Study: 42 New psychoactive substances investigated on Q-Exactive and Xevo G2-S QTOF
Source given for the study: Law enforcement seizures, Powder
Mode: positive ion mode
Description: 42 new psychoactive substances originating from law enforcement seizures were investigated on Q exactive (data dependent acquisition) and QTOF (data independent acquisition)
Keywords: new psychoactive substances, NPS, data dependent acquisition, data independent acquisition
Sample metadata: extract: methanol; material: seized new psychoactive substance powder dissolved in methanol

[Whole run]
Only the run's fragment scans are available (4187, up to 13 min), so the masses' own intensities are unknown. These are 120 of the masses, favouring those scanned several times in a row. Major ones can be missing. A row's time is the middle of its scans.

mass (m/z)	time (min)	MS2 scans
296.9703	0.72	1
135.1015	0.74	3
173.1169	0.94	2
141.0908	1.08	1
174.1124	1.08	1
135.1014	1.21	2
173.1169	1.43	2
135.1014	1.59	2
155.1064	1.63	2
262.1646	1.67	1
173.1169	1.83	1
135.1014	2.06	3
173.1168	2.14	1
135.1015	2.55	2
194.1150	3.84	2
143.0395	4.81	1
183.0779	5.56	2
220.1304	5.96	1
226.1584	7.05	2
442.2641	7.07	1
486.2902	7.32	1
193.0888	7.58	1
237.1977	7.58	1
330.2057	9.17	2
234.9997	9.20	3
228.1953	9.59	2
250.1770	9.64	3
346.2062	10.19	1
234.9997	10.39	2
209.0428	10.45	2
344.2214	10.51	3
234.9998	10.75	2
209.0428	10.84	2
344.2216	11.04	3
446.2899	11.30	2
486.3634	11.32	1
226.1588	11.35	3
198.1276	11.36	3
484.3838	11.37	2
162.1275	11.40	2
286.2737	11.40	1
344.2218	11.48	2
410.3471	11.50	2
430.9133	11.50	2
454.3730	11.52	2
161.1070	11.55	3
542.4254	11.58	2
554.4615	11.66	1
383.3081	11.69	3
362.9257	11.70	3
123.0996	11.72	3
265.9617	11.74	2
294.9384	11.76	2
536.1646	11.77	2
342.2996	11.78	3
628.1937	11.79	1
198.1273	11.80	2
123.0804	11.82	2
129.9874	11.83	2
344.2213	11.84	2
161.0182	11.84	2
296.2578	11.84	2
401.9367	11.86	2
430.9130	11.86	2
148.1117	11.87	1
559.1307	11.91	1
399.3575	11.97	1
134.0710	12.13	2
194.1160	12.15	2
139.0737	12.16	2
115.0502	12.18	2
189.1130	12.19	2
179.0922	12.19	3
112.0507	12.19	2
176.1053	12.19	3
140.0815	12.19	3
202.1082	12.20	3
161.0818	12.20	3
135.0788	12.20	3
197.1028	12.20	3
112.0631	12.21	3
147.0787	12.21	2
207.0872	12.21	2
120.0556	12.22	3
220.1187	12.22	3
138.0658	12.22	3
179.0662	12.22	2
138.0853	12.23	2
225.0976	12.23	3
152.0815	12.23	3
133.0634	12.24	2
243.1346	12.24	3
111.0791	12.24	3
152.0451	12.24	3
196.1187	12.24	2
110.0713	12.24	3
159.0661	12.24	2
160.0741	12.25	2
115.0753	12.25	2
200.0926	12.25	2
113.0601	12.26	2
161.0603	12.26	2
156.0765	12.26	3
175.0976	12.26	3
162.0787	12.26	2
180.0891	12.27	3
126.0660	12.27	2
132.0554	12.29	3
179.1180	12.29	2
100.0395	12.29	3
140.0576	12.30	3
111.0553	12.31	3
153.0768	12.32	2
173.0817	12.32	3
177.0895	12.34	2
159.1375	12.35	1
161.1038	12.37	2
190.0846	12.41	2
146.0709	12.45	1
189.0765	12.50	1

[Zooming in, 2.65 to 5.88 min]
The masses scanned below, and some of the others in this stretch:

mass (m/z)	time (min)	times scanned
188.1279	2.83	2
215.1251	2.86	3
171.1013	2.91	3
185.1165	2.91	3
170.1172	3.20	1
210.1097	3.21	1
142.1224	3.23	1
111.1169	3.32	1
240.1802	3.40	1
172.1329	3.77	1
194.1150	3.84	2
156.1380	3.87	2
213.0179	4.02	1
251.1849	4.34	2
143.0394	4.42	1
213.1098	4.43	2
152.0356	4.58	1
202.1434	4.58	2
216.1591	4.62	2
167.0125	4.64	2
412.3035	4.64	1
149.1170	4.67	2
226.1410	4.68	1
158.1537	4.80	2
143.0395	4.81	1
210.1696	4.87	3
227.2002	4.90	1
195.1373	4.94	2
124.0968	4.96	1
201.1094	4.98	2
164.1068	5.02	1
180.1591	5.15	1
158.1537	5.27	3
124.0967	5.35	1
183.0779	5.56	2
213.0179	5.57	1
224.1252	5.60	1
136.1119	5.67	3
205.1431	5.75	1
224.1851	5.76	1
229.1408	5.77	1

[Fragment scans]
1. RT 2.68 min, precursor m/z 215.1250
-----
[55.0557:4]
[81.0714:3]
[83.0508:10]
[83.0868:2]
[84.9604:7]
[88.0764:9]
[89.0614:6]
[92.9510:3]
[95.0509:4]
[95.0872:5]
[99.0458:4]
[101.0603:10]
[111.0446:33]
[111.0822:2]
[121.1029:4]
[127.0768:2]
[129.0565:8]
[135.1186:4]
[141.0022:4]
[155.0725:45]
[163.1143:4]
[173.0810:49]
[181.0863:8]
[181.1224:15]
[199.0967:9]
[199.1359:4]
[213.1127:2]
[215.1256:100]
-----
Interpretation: No formula scored well. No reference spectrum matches.

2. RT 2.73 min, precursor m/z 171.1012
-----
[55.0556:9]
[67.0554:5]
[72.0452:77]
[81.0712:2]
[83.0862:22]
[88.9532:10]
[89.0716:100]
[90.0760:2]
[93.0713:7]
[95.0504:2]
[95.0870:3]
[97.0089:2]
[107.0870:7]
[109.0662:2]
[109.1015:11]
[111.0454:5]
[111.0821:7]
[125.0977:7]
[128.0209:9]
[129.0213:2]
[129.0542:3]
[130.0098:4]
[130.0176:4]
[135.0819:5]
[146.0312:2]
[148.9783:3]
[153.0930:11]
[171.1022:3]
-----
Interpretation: The ion is C9H15O3+. This ion alone may not settle the call.

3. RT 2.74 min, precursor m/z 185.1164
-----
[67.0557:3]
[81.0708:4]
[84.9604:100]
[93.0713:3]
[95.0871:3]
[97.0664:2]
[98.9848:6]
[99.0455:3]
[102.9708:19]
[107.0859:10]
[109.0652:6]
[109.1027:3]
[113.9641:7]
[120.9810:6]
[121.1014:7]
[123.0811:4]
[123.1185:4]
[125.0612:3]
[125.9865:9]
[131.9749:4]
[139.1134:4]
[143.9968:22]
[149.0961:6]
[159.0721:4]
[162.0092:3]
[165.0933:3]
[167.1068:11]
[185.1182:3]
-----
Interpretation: Ion formula probably C10H17O3+. This ion alone may not settle the call. Much of the strong signal is not assigned to this ion.

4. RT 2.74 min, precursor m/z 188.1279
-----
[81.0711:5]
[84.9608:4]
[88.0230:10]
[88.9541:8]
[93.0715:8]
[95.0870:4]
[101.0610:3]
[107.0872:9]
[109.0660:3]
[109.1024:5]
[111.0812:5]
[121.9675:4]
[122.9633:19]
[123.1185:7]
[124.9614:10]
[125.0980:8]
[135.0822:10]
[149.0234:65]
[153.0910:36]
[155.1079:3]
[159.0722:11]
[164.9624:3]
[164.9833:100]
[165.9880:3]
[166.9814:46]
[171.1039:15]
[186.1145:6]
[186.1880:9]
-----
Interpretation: C9H18NO3+; most likely C9H14O3 as [M+NH4]+. No structure assigned. Much of the strong signal is not assigned to this ion.

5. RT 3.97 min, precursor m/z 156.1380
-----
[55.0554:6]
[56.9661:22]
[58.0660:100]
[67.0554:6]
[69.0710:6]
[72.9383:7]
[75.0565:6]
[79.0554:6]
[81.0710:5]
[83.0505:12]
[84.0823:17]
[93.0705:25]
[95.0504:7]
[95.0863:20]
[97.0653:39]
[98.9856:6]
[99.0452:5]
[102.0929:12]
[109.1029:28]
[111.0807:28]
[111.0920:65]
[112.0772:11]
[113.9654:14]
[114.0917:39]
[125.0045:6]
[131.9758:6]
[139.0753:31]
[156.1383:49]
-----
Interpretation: The ion is C9H18NO+. Estimated probability 0.98.
Peaks: 67.0554 C5H7+ (C4H11NO lost) | 69.0710 C5H9+ (C4H9NO lost) | 79.0554 C6H7+ | 81.0710 C6H9+ (C3H9NO lost) | 93.0705 C7H9+ | 95.0863 C7H11+ (C2H7NO lost) | 97.0653 C6H9O+ (C3H9N lost) | 111.0807 C7H11O+ (C2H7N lost) | 156.1383 precursor

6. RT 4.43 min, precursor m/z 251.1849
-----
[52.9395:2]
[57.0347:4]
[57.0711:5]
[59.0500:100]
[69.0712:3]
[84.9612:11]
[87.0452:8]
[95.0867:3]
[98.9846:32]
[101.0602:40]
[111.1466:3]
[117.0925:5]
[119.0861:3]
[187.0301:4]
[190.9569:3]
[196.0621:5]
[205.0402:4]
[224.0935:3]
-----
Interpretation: C12H27O5+; most likely C12H26O5 as [M+H]+. No structure assigned. Estimated probability 0.98.
Chance of each structure for C12H26O5 [M+H]+: Tetrapropylene glycol, CC(O)COC(C)COC(C)COC(C)CO (0.22) | CC(O)COC(C)COCC(C)OCC(C)O (0.04) | not listed (0.74)
Peaks: 59.0500 C3H7O+ (C9H20O4 lost) | 87.0452 C4H7O2+ | 101.0602 C5H9O2+

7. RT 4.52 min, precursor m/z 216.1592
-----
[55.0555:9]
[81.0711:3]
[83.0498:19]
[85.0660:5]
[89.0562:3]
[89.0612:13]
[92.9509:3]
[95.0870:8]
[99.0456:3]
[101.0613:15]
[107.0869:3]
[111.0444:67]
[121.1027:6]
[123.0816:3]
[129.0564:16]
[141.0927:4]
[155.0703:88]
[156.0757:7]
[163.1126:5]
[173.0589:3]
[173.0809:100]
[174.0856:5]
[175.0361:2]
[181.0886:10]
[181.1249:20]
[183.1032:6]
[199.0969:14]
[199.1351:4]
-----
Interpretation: C11H22NO3+; most likely C11H18O3 as [M+NH4]+. No structure assigned.

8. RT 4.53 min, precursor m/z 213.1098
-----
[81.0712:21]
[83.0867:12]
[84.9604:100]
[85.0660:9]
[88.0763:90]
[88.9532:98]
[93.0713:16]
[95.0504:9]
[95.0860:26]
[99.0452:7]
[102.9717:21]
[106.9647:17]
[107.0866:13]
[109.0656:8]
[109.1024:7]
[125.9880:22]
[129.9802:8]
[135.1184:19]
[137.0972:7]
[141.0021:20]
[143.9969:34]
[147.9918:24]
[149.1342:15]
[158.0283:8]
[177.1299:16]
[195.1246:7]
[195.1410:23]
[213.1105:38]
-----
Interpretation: C9H18NaO4+; most likely C9H18O4 as [M+Na]+. No structure assigned. Much of the strong signal is not assigned to this ion.

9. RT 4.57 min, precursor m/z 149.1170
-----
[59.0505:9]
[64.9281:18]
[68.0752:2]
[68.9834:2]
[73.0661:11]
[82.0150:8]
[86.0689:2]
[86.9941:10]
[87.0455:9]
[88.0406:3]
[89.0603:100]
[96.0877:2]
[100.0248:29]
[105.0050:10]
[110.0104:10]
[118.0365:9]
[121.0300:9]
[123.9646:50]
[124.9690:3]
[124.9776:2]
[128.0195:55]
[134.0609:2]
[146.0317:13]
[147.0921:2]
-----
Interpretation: C7H17O3+; most likely C7H16O3 as [M+H]+. No structure assigned.

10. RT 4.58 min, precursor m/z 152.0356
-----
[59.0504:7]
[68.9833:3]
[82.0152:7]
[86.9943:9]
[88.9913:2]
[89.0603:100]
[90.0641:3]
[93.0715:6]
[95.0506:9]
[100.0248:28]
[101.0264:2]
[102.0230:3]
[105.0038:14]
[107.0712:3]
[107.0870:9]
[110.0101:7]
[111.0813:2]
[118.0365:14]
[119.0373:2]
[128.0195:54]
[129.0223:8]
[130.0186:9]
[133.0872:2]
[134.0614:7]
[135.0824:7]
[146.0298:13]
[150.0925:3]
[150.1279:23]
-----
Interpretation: Small ions: 89.0603 C4H9O2+. No formula scored well. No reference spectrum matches.

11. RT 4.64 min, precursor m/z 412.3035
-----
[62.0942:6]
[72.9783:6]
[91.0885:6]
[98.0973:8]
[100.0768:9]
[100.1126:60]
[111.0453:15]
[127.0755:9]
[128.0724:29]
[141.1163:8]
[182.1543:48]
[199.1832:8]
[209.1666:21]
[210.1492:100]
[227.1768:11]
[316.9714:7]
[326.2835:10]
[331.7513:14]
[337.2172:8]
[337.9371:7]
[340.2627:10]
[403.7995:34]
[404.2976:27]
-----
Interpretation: Small ions: 100.1126 C6H14N+, 100.0768 C5H10NO+, 98.0973 C6H12N+. Formula candidates: C23H42NO5+, score 0.18. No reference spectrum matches.

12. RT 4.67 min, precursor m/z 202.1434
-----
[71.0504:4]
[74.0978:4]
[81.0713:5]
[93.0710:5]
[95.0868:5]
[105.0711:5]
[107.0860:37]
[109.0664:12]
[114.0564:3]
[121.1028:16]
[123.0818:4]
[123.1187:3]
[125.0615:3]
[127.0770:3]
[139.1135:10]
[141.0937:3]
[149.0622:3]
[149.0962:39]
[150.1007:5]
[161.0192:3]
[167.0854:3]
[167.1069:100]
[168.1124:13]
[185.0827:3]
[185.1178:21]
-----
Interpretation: Losses from the precursor: NH3 to 185.1178, H2O + NH3 to 167.1069. Formula candidates: C10H20NO3+, score 0.91. Top candidate: [M+H]+ of C10H19NO3. Assuming C10H20NO3+: assigned product ions: 185.1178 C10H17O3+, 167.1069 C10H15O2+, 149.0962 C10H13O+, 107.0860 C8H11+, 105.0711 C8H9+, 95.0868 C7H11+, 93.0710 C7H9+. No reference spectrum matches.

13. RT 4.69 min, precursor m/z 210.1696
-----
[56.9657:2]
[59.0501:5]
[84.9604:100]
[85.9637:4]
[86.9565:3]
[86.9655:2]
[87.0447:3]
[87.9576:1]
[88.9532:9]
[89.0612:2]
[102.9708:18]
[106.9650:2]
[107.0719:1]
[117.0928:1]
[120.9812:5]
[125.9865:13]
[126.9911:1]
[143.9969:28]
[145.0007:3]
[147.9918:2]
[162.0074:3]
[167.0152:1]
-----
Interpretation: Ion formula probably C9H24NO4+. The call may need more than this one scan. Much of the strong signal is not assigned to this ion.

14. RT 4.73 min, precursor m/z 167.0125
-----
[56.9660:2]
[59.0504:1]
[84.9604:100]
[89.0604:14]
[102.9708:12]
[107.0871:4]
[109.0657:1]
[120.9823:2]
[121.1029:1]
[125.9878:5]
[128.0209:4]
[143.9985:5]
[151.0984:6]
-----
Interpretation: Likely inorganic or metal-containing ion. Estimated probability 0.80.

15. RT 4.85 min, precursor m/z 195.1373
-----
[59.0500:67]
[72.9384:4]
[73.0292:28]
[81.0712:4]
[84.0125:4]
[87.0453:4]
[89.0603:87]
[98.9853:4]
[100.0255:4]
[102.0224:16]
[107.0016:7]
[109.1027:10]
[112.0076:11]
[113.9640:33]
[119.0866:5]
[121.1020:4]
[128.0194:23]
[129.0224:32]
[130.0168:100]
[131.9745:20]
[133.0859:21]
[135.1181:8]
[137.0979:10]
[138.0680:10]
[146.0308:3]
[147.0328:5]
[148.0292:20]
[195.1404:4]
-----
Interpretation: C12H19O2+; most likely C12H18O2 as [M+H]+. No structure assigned. Much of the strong signal is not assigned to this ion.

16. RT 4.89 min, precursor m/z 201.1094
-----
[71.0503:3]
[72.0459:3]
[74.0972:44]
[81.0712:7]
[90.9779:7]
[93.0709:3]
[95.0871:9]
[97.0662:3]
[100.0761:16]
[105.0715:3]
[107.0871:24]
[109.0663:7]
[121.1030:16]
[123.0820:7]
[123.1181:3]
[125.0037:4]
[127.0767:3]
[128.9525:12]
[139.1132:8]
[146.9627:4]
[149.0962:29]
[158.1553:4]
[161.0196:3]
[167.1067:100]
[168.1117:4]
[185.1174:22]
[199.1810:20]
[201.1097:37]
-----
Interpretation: Ion formula probably C8H18NaO4+. This ion alone may not settle the call. Much of the strong signal is not assigned to this ion.

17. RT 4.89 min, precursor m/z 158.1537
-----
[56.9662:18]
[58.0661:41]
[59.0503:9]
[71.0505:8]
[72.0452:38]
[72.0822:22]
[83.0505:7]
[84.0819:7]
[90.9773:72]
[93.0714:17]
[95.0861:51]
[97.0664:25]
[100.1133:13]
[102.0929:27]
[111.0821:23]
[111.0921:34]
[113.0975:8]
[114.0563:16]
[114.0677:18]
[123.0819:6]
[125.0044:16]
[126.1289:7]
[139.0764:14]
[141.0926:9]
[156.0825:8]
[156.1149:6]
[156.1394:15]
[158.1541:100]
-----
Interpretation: C9H20NO+; most likely C9H19NO as [M+H]+. No structure assigned.

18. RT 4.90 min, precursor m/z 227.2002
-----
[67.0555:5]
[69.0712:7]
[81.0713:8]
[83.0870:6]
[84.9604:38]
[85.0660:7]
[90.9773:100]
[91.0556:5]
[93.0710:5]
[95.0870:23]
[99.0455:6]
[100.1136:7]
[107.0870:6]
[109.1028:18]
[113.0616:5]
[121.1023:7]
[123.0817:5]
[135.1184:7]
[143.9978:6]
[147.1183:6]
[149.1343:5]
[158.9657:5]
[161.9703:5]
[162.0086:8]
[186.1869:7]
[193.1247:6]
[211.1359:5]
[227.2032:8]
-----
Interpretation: C14H27O2+; most likely C14H26O2 as [M+H]+. No structure assigned. Much of the strong signal is not assigned to this ion.

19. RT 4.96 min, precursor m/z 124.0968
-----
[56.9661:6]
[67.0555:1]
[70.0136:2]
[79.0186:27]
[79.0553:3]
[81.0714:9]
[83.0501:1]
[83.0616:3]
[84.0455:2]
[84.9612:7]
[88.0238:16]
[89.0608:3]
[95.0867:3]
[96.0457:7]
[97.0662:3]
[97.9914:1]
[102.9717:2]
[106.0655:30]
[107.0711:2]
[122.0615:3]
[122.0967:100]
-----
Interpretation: No formula scored well. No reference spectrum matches.

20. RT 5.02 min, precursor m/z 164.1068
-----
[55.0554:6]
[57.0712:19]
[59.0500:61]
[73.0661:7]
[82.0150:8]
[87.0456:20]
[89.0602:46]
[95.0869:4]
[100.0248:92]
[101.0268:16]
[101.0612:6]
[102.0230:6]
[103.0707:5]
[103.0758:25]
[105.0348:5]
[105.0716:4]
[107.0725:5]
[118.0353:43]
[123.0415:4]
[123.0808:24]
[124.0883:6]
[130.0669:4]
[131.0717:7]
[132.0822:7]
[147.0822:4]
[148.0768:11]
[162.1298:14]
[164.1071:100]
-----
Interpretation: C10H14NO+; most likely C10H13NO as [M+H]+. No structure assigned.

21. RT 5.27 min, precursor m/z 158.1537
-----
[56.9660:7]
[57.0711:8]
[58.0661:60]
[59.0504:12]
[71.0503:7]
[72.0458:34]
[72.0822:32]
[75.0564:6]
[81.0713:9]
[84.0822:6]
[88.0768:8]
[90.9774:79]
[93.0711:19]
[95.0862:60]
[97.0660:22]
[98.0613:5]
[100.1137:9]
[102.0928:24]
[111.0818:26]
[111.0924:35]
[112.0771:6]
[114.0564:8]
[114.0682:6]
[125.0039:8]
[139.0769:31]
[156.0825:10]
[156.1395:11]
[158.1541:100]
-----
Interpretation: C9H20NO+; most likely C9H19NO as [M+H]+. No structure assigned.

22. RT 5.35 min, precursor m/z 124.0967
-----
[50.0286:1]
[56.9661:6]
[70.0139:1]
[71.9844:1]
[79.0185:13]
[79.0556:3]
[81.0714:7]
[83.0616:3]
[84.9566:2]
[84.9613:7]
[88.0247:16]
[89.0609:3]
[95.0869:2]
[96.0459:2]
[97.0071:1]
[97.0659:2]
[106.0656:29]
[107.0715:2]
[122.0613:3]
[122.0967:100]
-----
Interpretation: No formula scored well. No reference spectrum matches.

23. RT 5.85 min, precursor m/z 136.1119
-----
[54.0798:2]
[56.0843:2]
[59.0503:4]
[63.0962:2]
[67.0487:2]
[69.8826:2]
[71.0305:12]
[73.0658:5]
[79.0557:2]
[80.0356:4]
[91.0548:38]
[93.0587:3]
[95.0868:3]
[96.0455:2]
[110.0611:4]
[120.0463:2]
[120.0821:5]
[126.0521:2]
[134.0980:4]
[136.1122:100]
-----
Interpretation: The ion is C9H14N+. Estimated probability 0.99.
Peaks: 91.0548 C7H7+ (C2H7N lost) | 120.0821 C8H10N+ (CH4 lost) | 136.1122 precursor

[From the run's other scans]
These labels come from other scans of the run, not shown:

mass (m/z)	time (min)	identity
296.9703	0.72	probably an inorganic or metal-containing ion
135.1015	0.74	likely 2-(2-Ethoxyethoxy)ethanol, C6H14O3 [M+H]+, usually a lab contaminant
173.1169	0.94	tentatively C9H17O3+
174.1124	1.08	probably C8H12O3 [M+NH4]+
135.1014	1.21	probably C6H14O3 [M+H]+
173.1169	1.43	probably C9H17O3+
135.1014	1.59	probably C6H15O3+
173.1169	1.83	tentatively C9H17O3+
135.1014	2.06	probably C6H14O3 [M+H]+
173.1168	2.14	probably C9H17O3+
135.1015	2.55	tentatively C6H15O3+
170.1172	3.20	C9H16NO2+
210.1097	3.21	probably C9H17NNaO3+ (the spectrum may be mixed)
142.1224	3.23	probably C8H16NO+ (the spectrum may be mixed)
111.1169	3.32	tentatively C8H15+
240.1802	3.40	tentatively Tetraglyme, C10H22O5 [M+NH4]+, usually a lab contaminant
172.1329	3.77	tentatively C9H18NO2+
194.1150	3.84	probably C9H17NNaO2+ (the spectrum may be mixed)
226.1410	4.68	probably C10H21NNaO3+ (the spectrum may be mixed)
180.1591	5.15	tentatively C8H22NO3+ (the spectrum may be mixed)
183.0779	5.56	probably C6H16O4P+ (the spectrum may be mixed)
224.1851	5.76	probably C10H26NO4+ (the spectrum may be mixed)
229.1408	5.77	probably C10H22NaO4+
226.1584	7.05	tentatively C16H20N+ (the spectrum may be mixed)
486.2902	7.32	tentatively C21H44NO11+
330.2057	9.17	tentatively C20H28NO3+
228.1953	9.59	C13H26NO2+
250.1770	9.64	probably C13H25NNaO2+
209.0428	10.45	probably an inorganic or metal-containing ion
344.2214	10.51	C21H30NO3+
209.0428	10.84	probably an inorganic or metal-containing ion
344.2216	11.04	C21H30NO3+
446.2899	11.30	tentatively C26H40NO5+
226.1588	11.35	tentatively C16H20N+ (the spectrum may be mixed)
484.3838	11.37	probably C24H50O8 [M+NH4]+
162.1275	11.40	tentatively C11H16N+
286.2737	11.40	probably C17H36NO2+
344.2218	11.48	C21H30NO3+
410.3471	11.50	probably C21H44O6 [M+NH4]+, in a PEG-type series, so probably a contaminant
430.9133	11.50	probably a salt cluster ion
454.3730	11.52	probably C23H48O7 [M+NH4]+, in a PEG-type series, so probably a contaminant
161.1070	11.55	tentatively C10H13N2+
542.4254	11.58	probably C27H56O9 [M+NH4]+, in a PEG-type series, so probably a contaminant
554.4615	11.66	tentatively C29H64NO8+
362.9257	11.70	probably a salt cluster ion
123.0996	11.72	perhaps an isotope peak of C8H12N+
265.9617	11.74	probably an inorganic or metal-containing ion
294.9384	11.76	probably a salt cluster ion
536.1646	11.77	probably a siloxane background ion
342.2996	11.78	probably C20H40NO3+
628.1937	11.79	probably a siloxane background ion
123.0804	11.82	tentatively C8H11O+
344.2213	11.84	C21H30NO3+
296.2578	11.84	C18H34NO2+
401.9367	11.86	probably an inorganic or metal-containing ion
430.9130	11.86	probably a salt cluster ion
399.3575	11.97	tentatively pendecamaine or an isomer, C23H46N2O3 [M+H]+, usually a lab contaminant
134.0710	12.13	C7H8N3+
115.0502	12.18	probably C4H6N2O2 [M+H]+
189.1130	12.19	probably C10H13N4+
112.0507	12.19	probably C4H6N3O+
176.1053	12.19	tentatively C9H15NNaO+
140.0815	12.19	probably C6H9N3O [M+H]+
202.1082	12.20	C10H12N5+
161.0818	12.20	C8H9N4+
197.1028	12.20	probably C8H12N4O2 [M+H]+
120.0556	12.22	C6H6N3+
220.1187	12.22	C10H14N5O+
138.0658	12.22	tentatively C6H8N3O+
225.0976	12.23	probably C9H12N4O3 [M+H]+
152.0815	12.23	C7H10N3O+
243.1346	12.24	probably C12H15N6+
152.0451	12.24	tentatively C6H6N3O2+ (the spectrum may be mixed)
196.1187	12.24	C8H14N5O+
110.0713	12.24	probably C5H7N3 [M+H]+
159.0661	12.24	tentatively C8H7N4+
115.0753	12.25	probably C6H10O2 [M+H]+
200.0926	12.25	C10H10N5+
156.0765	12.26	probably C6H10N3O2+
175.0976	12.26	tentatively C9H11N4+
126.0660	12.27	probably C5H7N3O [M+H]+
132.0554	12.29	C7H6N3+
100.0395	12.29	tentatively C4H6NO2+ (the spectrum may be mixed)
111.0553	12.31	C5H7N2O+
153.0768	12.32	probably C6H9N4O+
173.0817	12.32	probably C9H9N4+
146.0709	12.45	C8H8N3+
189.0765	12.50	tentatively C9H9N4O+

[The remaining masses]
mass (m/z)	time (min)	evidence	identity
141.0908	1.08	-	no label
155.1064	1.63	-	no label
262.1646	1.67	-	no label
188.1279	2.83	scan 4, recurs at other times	probably C9H14O3 [M+NH4]+ (the spectrum may be mixed) (perhaps background, or a peak's tail)
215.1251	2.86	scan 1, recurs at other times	no label (perhaps background, or a peak's tail)
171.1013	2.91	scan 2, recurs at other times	probably C9H15O3+ (perhaps background, or a peak's tail)
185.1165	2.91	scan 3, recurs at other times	tentatively C10H17O3+ (the spectrum may be mixed) (perhaps background, or a peak's tail)
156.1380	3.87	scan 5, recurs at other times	C9H18NO+ (perhaps background, or a peak's tail)
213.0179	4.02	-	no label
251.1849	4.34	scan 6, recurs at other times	probably C12H26O5 [M+H]+ (perhaps background, or a peak's tail)
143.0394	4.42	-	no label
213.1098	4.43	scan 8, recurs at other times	probably C9H18O4 [M+Na]+ (the spectrum may be mixed) (perhaps background, or a peak's tail)
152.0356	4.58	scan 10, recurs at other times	no label (perhaps background, or a peak's tail)
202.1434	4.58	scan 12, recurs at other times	no label (perhaps background, or a peak's tail)
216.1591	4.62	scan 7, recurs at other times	probably C11H18O3 [M+NH4]+ (perhaps background, or a peak's tail)
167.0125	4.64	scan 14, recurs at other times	probably an inorganic or metal-containing ion (perhaps background, or a peak's tail)
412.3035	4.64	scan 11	no label
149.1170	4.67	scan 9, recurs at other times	probably C7H16O3 [M+H]+ (perhaps background, or a peak's tail)
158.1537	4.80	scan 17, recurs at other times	probably C9H19NO [M+H]+ (perhaps background, or a peak's tail)
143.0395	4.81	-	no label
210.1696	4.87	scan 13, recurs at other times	tentatively C9H24NO4+ (the spectrum may be mixed) (perhaps background, or a peak's tail)
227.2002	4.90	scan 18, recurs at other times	probably C14H26O2 [M+H]+ (the spectrum may be mixed) (perhaps background, or a peak's tail)
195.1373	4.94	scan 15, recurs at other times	probably C12H18O2 [M+H]+ (the spectrum may be mixed) (perhaps background, or a peak's tail)
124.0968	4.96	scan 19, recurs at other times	no label (perhaps background, or a peak's tail)
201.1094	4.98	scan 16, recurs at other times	tentatively C8H18NaO4+ (the spectrum may be mixed) (perhaps background, or a peak's tail)
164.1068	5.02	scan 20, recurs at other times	probably C10H13NO [M+H]+ (perhaps background, or a peak's tail)
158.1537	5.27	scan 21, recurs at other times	probably C9H19NO [M+H]+ (perhaps background, or a peak's tail)
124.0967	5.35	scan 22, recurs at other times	no label (perhaps background, or a peak's tail)
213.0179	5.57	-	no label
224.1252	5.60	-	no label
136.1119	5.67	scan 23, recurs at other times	C9H14N+ (perhaps background, or a peak's tail)
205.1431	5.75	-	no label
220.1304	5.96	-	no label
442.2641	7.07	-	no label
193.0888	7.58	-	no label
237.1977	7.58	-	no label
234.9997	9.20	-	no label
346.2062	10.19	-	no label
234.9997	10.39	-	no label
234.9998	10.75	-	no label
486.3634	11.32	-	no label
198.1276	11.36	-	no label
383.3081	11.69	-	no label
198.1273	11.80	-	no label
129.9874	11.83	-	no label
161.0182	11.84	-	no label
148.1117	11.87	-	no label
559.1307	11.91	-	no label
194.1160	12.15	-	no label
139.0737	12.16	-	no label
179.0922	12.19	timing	probably [M+H-H2O]+ of the molecule that gives 197.1028 (C8H12N4O2)
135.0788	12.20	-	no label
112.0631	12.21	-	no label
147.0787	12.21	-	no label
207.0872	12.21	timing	probably [M+H-H2O]+ of the molecule that gives 225.0976 (C9H12N4O3)
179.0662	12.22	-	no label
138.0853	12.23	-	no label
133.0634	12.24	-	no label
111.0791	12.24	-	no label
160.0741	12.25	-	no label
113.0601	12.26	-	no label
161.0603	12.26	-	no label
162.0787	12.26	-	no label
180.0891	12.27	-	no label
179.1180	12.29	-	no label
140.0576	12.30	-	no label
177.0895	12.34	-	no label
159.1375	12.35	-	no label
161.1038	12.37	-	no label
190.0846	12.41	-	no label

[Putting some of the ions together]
- At 12.20 min, 2 masses probably come from one molecule, C8H12N4O2: 197.1028 [M+H]+ and 179.0922 [M+H-H2O]+.
- At 12.23 min, 2 masses probably come from one molecule, C9H12N4O3: 225.0976 [M+H]+ and 207.0872 [M+H-H2O]+.